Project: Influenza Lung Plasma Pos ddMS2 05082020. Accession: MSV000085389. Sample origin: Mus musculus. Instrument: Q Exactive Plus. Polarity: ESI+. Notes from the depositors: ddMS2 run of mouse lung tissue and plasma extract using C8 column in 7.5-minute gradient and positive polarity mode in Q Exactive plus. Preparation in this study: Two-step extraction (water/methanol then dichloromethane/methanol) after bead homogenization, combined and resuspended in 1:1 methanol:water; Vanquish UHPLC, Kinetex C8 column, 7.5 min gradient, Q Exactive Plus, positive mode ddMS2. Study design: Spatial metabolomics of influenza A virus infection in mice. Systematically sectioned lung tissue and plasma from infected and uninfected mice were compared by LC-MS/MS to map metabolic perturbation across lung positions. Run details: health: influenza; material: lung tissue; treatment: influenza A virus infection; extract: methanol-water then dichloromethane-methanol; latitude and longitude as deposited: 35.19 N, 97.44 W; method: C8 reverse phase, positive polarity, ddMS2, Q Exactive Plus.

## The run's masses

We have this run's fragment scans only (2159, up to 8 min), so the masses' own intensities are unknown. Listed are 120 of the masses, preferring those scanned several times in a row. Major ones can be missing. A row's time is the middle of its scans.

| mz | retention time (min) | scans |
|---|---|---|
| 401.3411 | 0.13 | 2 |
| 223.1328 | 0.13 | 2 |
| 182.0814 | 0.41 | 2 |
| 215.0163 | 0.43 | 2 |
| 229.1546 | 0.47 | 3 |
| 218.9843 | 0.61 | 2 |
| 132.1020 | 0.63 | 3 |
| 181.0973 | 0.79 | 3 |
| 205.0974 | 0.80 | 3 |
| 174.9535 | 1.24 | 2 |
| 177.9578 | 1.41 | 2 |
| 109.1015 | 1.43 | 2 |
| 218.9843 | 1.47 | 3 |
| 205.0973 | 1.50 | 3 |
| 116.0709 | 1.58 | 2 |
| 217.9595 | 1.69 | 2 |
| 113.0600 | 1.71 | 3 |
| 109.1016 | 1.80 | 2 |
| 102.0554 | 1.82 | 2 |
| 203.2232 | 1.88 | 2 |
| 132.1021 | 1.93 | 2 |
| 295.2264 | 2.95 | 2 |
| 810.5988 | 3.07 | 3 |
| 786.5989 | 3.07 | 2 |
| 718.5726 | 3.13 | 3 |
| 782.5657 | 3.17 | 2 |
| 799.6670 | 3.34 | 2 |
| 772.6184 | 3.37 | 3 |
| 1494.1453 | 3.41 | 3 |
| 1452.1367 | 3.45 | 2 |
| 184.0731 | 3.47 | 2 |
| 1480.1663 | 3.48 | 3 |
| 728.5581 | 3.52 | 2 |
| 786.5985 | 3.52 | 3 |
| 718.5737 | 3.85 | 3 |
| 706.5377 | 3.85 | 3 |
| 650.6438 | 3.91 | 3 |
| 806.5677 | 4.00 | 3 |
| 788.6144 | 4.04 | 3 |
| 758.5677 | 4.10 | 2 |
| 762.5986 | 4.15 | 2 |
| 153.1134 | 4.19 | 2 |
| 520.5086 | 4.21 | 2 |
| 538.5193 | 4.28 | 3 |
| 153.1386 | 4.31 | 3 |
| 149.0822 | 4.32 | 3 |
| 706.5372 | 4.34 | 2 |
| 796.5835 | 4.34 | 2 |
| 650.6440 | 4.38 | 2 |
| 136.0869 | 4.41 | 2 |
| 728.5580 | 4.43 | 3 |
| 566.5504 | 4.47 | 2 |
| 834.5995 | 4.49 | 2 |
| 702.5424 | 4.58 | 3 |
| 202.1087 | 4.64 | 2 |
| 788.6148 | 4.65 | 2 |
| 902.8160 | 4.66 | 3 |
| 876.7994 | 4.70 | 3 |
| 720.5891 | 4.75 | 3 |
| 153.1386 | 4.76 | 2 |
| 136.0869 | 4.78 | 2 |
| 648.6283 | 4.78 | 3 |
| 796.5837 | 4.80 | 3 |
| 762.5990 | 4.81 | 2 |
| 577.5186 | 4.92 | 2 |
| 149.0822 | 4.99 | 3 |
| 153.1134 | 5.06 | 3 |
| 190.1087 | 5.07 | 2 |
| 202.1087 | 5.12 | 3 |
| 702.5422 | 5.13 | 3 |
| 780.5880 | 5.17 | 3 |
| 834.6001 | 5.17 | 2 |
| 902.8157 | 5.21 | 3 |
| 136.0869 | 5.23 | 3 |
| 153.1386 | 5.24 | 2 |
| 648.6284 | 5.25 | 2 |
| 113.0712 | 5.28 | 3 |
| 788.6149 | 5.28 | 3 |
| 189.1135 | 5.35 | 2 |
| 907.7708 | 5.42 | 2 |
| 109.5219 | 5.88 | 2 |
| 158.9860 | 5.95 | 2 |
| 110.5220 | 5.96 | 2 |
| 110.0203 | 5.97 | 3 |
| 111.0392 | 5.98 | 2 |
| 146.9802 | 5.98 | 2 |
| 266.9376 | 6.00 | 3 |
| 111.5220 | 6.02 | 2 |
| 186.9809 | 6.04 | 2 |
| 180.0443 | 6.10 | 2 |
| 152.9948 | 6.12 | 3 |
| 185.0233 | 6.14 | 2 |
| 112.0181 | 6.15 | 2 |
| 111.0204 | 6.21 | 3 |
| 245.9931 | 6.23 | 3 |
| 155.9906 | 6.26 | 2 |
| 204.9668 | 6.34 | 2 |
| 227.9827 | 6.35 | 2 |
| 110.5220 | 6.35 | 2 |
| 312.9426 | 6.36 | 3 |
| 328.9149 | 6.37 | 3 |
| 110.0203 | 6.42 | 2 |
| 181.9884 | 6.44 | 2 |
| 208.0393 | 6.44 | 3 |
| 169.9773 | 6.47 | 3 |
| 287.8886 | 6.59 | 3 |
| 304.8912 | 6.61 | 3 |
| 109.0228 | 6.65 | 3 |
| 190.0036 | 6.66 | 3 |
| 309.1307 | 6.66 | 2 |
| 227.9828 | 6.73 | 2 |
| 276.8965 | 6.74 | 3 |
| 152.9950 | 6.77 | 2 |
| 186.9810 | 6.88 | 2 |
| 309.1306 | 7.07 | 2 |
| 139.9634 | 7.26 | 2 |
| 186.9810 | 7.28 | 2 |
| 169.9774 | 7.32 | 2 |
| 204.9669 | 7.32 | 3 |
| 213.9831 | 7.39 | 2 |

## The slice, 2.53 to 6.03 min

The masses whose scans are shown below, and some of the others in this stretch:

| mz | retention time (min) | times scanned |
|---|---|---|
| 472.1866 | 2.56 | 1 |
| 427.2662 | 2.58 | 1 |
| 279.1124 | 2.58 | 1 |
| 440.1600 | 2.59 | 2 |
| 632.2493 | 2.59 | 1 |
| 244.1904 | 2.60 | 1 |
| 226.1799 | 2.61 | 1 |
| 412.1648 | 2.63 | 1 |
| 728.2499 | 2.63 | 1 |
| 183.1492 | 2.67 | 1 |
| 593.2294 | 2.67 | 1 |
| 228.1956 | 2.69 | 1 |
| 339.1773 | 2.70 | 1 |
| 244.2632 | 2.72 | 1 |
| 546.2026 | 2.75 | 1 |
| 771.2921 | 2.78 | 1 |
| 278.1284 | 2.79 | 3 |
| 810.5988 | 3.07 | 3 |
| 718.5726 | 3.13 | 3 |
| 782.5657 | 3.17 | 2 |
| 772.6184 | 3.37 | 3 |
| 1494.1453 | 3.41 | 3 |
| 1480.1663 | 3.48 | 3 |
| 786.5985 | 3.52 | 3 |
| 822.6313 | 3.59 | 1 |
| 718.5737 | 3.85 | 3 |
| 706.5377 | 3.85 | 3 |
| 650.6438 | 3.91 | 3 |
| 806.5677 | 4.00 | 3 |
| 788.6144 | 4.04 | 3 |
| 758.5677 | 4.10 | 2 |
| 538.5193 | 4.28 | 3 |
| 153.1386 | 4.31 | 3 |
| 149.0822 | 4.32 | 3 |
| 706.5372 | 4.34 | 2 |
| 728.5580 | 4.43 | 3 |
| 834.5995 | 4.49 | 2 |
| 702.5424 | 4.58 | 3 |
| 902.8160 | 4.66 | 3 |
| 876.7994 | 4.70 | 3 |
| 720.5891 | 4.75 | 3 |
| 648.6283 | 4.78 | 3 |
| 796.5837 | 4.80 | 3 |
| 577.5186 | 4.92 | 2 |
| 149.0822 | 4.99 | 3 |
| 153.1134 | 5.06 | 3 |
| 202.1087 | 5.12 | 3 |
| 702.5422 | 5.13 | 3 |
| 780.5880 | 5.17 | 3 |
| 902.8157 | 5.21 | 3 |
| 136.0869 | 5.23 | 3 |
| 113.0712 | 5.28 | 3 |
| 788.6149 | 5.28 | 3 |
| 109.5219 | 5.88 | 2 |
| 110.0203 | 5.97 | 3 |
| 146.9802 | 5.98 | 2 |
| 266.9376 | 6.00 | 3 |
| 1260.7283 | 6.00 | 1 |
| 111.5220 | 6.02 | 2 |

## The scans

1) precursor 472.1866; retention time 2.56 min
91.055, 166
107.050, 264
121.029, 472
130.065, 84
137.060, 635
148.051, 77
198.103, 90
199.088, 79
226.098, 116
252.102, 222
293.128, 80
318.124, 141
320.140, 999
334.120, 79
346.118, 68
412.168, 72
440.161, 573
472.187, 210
Ion C27H26N3O5+, likely [M+H]+ of C27H25N3O5; structure open.
Fragment ions:
- 91.055 = C7H7+
- 107.050 = C7H7O+
- 121.029 = C7H5O2+
- 130.065 = C9H8N+
- 137.060 = C8H9O2+
- 148.051 = C7H6N3O+
- 199.088 = C12H11N2O+
- 226.098 = C13H12N3O+
- 252.102 = C16H14NO2+
- 318.124 = C16H18N2O5+•
- 320.140 = C19H18N3O2+
- 334.120 = C19H16N3O3+
- 412.168 = C25H22N3O3+
- 440.161 = C26H22N3O4+
- 472.187 = C27H26N3O5+ precursor

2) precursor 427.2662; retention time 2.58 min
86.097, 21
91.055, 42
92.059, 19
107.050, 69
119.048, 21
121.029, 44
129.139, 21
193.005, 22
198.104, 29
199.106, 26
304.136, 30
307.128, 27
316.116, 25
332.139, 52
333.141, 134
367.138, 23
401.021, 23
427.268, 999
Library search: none. No formula scored well. Small ions: 129.139 C7H17N2+, 107.050 C7H7O+, 91.055 C7H7+, 86.097 C5H12N+.

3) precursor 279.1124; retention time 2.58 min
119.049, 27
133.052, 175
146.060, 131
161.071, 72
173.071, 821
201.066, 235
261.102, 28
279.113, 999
Ion C17H15N2O2+, likely [M+H]+ of C17H14N2O2; structure open.
Chance of each structure for C17H14N2O2 [M+H]+:
- 3-benzyl-5-(4-hydroxyphenyl)-1H-pyrazin-2-one, O=c1[nH]cc(-c2ccc(O)cc2)nc1Cc1ccccc1 15%
- not listed 85%
Fragment ions:
- 133.052 = C8H7NO+•
- 146.060 = C9H8NO+
- 161.071 = C9H9N2O+
- 173.071 = C10H9N2O+
- 201.066 = C11H9N2O2+
- 279.113 = C17H15N2O2+ precursor

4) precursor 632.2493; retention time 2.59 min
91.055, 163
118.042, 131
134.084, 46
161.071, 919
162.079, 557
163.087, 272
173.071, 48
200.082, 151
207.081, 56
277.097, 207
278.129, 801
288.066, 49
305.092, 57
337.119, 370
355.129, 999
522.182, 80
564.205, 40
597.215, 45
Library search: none. No formula scored well. Small ions: 91.055 C7H7+.

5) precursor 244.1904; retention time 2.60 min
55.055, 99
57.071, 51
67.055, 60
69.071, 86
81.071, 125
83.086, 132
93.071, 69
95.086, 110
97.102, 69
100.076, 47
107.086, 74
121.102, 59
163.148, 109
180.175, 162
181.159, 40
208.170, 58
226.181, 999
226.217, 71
Ion C13H26NO3+, likely [M+H]+ of C13H25NO3; structure open. Likely class: Fatty Acyls.
Chance of each structure for C13H25NO3 [M+H]+:
- 13-amino-13-oxotridecanoic acid, NC(=O)CCCCCCCCCCCC(=O)O (in silico) 21%
- not listed 79%
Fragment ions:
- 55.055 = C4H7+
- 57.071 = C4H9+
- 67.055 = C5H7+
- 69.071 = C5H9+
- 81.071 = C6H9+
- 83.086 = C6H11+
- 93.071 = C7H9+
- 95.086 = C7H11+
- 97.102 = C7H13+
- 100.076 = C5H10NO+
- 107.086 = C8H11+
- 121.102 = C9H13+
- 163.148 = C12H19+
- 180.175 = C12H22N+
- 226.181 = C13H24NO2+

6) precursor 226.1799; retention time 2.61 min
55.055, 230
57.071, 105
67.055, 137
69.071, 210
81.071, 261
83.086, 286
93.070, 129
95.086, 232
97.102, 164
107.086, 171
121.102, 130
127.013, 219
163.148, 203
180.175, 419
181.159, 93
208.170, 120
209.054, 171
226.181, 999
Comes out with scan 5, and the two masses fit one molecule, C13H25NO3, as [M+H]+ there and [M+H-H2O]+ here. That would make the ion C13H24NO2+.
Fragment ions:
- 55.055 = C4H7+
- 57.071 = C4H9+
- 67.055 = C5H7+
- 69.071 = C5H9+
- 81.071 = C6H9+
- 83.086 = C6H11+
- 93.070 = C7H9+
- 95.086 = C7H11+
- 97.102 = C7H13+
- 107.086 = C8H11+
- 121.102 = C9H13+
- 163.148 = C12H19+
- 180.175 = C12H22N+
- 181.159 = C12H21O+
- 226.181 = C13H24NO2+ precursor

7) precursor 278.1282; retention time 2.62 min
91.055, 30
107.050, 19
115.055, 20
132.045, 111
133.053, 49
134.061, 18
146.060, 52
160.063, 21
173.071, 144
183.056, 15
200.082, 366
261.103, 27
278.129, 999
Tentative: Coelenteramine (C17H15N3O, [M+H]+), Nc1ncc(-c2ccc(O)cc2)nc1Cc1ccccc1, or a close isomer. (Benzenoids / Phenols).
Fragment ions:
- 132.045 = C8H6NO+
- 146.060 = C9H8NO+
- 173.071 = C10H9N2O+
- 200.082 = C11H10N3O+
- 261.103 = C17H13N2O+
- 278.129 = C17H16N3O+ precursor

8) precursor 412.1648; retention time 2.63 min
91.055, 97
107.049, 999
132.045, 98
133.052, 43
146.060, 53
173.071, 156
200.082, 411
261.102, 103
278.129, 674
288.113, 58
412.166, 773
C25H21N3O3, seen as [M+H]+; assigned to Coelenteramide, O=C(Cc1ccc(O)cc1)Nc1ncc(-c2ccc(O)cc2)nc1Cc1ccccc1. Likely class: Benzene and substituted derivatives.
Chance of each structure for C25H21N3O3 [M+H]+:
- Coelenteramide, O=C(Cc1ccc(O)cc1)Nc1ncc(-c2ccc(O)cc2)nc1Cc1ccccc1 100%
- not listed 0%
Fragment ions:
- 91.055 = C7H7+ benzyl/tropylium
- 107.049 = C7H7O+ hydroxybenzyl
- 132.045 = C8H6NO+
- 146.060 = C9H8NO+
- 173.071 = C10H9N2O+
- 200.082 = C11H10N3O+
- 412.166 = C25H22N3O3+ precursor

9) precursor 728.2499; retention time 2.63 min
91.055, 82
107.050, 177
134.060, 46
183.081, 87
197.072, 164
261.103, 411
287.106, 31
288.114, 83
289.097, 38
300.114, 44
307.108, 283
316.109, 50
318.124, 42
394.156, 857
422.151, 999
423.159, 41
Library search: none. No formula scored well. Small ions: 107.050 C7H7O+, 91.055 C7H7+.

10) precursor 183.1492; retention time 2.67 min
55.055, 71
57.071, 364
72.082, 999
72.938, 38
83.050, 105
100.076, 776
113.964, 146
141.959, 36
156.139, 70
Ion formula C10H19N2O+; adduct and structure open.
Fragment ions:
- 55.055 = C4H7+
- 57.071 = C4H9+
- 72.082 = C4H10N+
- 83.050 = C5H7O+
- 100.076 = C5H10NO+
- 156.139 = C9H18NO+

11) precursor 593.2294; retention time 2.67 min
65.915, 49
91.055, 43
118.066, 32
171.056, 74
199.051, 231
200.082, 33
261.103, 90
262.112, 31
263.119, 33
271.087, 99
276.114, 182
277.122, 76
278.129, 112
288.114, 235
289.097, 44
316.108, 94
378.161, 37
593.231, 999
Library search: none. Tentative formulas, best first: C23H37N4O14+ 0.15. Small ions: 118.066 C8H8N+, 91.055 C7H7+.

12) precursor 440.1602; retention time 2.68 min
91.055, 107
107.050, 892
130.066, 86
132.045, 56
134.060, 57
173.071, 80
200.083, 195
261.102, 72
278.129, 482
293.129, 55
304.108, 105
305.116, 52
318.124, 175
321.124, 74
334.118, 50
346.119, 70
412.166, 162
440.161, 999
Ion formula C26H22N3O4+; adduct and structure open. Possibly formed in the source.
Fragment ions:
- 91.055 = C7H7+
- 107.050 = C7H7O+
- 130.066 = C9H8N+
- 132.045 = C8H6NO+
- 134.060 = C8H8NO+
- 173.071 = C10H9N2O+
- 200.083 = C11H10N3O+
- 278.129 = C17H16N3O+
- 293.129 = C18H17N2O2+
- 304.108 = C18H14N3O2+
- 321.124 = C19H17N2O3+
- 346.119 = C20H16N3O3+
- 412.166 = C25H22N3O3+
- 440.161 = C26H22N3O4+ precursor

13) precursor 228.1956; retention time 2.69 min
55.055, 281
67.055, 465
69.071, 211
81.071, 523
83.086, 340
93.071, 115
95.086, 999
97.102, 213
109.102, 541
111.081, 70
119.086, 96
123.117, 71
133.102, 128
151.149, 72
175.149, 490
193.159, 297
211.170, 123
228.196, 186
Ion formula C13H26NO2+; adduct and structure open. Likely class: Fatty Acyls.
Fragment ions:
- 55.055 = C4H7+
- 67.055 = C5H7+
- 69.071 = C5H9+
- 81.071 = C6H9+
- 83.086 = C6H11+
- 93.071 = C7H9+
- 95.086 = C7H11+
- 97.102 = C7H13+
- 109.102 = C8H13+
- 111.081 = C7H11O+
- 119.086 = C9H11+
- 123.117 = C9H15+
- 133.102 = C10H13+
- 151.149 = C11H19+
- 175.149 = C13H19+
- 193.159 = C13H21O+
- 211.170 = C13H23O2+
- 228.196 = C13H26NO2+ precursor

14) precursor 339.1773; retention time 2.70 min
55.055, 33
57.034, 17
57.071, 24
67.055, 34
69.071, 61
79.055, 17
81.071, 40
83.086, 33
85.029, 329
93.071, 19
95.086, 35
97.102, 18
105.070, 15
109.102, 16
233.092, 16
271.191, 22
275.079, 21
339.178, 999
Ion formula probably C16H28NaO6+.
Fragment ions:
- 55.055 = C4H7+
- 57.034 = C3H5O+
- 57.071 = C4H9+
- 67.055 = C5H7+
- 69.071 = C5H9+
- 79.055 = C6H7+
- 81.071 = C6H9+
- 83.086 = C6H11+
- 85.029 = C4H5O2+
- 93.071 = C7H9+
- 95.086 = C7H11+
- 97.102 = C7H13+
- 105.070 = C8H9+
- 109.102 = C8H13+
- 271.191 = C15H27O4+
- 339.178 = C16H28NaO6+ precursor

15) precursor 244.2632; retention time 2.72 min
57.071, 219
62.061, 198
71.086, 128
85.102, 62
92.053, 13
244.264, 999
Ion C15H34NO+, likely [M+H]+ of C15H33NO; structure open.
Chance of each structure for C15H33NO [M+H]+:
- 2-(tridecan-2-ylamino)ethanol, CCCCCCCCCCCC(C)NCCO 16%
- not listed 84%
Fragment ions:
- 57.071 = C4H9+
- 62.061 = C2H8NO+
- 71.086 = C5H11+
- 85.102 = C6H13+
- 244.264 = C15H34NO+ precursor

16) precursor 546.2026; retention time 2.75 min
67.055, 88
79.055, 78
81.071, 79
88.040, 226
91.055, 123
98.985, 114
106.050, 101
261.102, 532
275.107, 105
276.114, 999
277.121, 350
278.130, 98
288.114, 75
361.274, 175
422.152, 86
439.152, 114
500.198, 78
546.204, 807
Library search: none. No formula scored well. Small ions: 106.050 C3H8NO3+, 91.055 C7H7+, 88.040 C3H6NO2+, 81.071 C6H9+, 79.055 C6H7+, 67.055 C5H7+.

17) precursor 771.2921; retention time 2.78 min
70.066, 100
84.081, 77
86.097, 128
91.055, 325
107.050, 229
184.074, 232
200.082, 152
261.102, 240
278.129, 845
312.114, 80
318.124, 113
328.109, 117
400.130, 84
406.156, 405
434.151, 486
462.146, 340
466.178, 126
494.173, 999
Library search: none. No formula scored well. Small ions: 107.050 C7H7O+, 91.055 C7H7+, 86.097 C5H12N+, 84.081 C5H10N+, 70.066 C4H8N+.

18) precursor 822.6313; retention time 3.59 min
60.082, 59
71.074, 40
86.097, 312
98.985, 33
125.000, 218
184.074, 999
Likely the lipid PC O-40:5 (C48H88NO7P, [M+H]+).
Fragment ions:
- 60.082 = C3H10N+
- 86.097 = C5H12N+
- 125.000 = C2H6O4P+
- 184.074 = C5H15NO4P+

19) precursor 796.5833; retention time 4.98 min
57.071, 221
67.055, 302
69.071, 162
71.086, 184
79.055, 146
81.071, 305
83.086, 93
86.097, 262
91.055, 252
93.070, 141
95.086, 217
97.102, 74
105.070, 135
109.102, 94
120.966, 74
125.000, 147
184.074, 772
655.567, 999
Ion formula C45H83NO8P+; adduct and structure open. Likely class: Glycerophospholipids.
Fragment ions:
- 57.071 = C4H9+
- 67.055 = C5H7+
- 69.071 = C5H9+
- 71.086 = C5H11+
- 79.055 = C6H7+
- 81.071 = C6H9+
- 83.086 = C6H11+
- 86.097 = C5H12N+
- 91.055 = C7H7+
- 93.070 = C7H9+
- 95.086 = C7H11+
- 97.102 = C7H13+
- 105.070 = C8H9+
- 109.102 = C8H13+
- 125.000 = C2H6O4P+
- 184.074 = C5H15NO4P+

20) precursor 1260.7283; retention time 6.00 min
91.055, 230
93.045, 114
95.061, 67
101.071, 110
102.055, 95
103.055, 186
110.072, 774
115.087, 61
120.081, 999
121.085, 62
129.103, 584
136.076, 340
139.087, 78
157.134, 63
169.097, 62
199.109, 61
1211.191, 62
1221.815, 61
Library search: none. No formula scored well. Small ions: 120.081 C8H10N+, 115.087 C5H11N2O+, 110.072 C5H8N3+, 103.055 C8H7+, 102.055 C4H8NO2+, 101.071 C4H9N2O+, 95.061 C5H7N2+, 93.045 C5H5N2+, 91.055 C7H7+.

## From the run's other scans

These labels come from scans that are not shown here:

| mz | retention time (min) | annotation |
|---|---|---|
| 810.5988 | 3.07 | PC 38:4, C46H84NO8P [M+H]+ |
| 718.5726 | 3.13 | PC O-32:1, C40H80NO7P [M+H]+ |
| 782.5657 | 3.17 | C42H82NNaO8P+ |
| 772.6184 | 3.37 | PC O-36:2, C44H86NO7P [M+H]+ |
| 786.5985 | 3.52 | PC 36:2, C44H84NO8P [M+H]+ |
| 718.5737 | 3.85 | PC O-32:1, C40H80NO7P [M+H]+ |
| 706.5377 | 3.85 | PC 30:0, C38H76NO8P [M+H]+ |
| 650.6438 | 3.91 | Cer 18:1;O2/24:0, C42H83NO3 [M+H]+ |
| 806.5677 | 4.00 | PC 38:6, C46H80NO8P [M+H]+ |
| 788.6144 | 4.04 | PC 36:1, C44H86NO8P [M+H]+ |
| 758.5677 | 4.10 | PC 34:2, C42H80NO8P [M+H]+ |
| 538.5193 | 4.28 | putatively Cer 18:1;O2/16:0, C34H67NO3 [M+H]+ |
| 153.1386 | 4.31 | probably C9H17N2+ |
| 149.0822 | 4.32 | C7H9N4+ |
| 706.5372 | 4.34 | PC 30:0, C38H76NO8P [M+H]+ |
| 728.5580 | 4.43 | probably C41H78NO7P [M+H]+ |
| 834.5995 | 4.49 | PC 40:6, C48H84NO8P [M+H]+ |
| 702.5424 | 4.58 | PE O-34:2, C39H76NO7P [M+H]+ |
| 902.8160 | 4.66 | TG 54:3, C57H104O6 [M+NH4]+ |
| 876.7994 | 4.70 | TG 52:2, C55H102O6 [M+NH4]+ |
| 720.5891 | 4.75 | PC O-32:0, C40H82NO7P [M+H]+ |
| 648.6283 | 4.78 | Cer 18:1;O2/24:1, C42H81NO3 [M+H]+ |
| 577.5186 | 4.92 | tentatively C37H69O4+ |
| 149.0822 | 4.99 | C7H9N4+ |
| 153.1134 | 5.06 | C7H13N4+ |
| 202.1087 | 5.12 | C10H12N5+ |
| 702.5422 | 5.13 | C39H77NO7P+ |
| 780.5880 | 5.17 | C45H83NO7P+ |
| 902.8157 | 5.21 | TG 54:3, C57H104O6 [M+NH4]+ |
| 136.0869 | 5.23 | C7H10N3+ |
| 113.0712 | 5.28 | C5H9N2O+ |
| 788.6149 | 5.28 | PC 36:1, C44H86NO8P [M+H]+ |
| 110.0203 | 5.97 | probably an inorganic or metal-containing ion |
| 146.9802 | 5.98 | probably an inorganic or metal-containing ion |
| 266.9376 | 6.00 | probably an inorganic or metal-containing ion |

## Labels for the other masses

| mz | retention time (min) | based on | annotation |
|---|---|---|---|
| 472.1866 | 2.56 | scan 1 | probably C27H25N3O5 [M+H]+ |
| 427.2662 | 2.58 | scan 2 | no label |
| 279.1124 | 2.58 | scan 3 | probably C17H14N2O2 [M+H]+ |
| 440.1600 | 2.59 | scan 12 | C26H22N3O4+ |
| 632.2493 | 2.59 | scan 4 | no label |
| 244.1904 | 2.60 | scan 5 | probably C13H25NO3 [M+H]+ |
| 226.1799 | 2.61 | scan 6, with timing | probably [M+H-H2O]+ of the molecule that gives 244.1904 (C13H25NO3) |
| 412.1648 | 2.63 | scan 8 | Coelenteramide, C25H21N3O3 [M+H]+ |
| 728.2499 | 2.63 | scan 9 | no label |
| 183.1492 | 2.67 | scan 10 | C10H19N2O+ |
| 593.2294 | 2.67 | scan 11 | no label |
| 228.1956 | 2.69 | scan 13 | C13H26NO2+ |
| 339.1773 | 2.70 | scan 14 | tentatively C16H28NaO6+ |
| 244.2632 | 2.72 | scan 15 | probably C15H33NO [M+H]+ |
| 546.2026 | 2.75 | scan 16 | no label |
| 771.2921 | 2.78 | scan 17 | no label |
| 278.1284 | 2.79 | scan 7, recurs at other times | tentatively Coelenteramine or an isomer, C17H15N3O [M+H]+ (perhaps background, or a peak's tail) |
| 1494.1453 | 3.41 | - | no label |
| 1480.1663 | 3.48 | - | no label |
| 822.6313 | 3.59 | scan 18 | likely PC O-40:5, C48H88NO7P [M+H]+ |
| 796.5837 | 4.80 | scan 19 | C45H83NO8P+ |
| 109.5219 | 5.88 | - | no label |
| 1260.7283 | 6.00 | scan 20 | no label |
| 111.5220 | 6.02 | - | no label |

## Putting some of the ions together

- At 2.60 min, 2 masses probably come from one molecule, C13H25NO3: 244.1904 [M+H]+ and 226.1799 [M+H-H2O]+.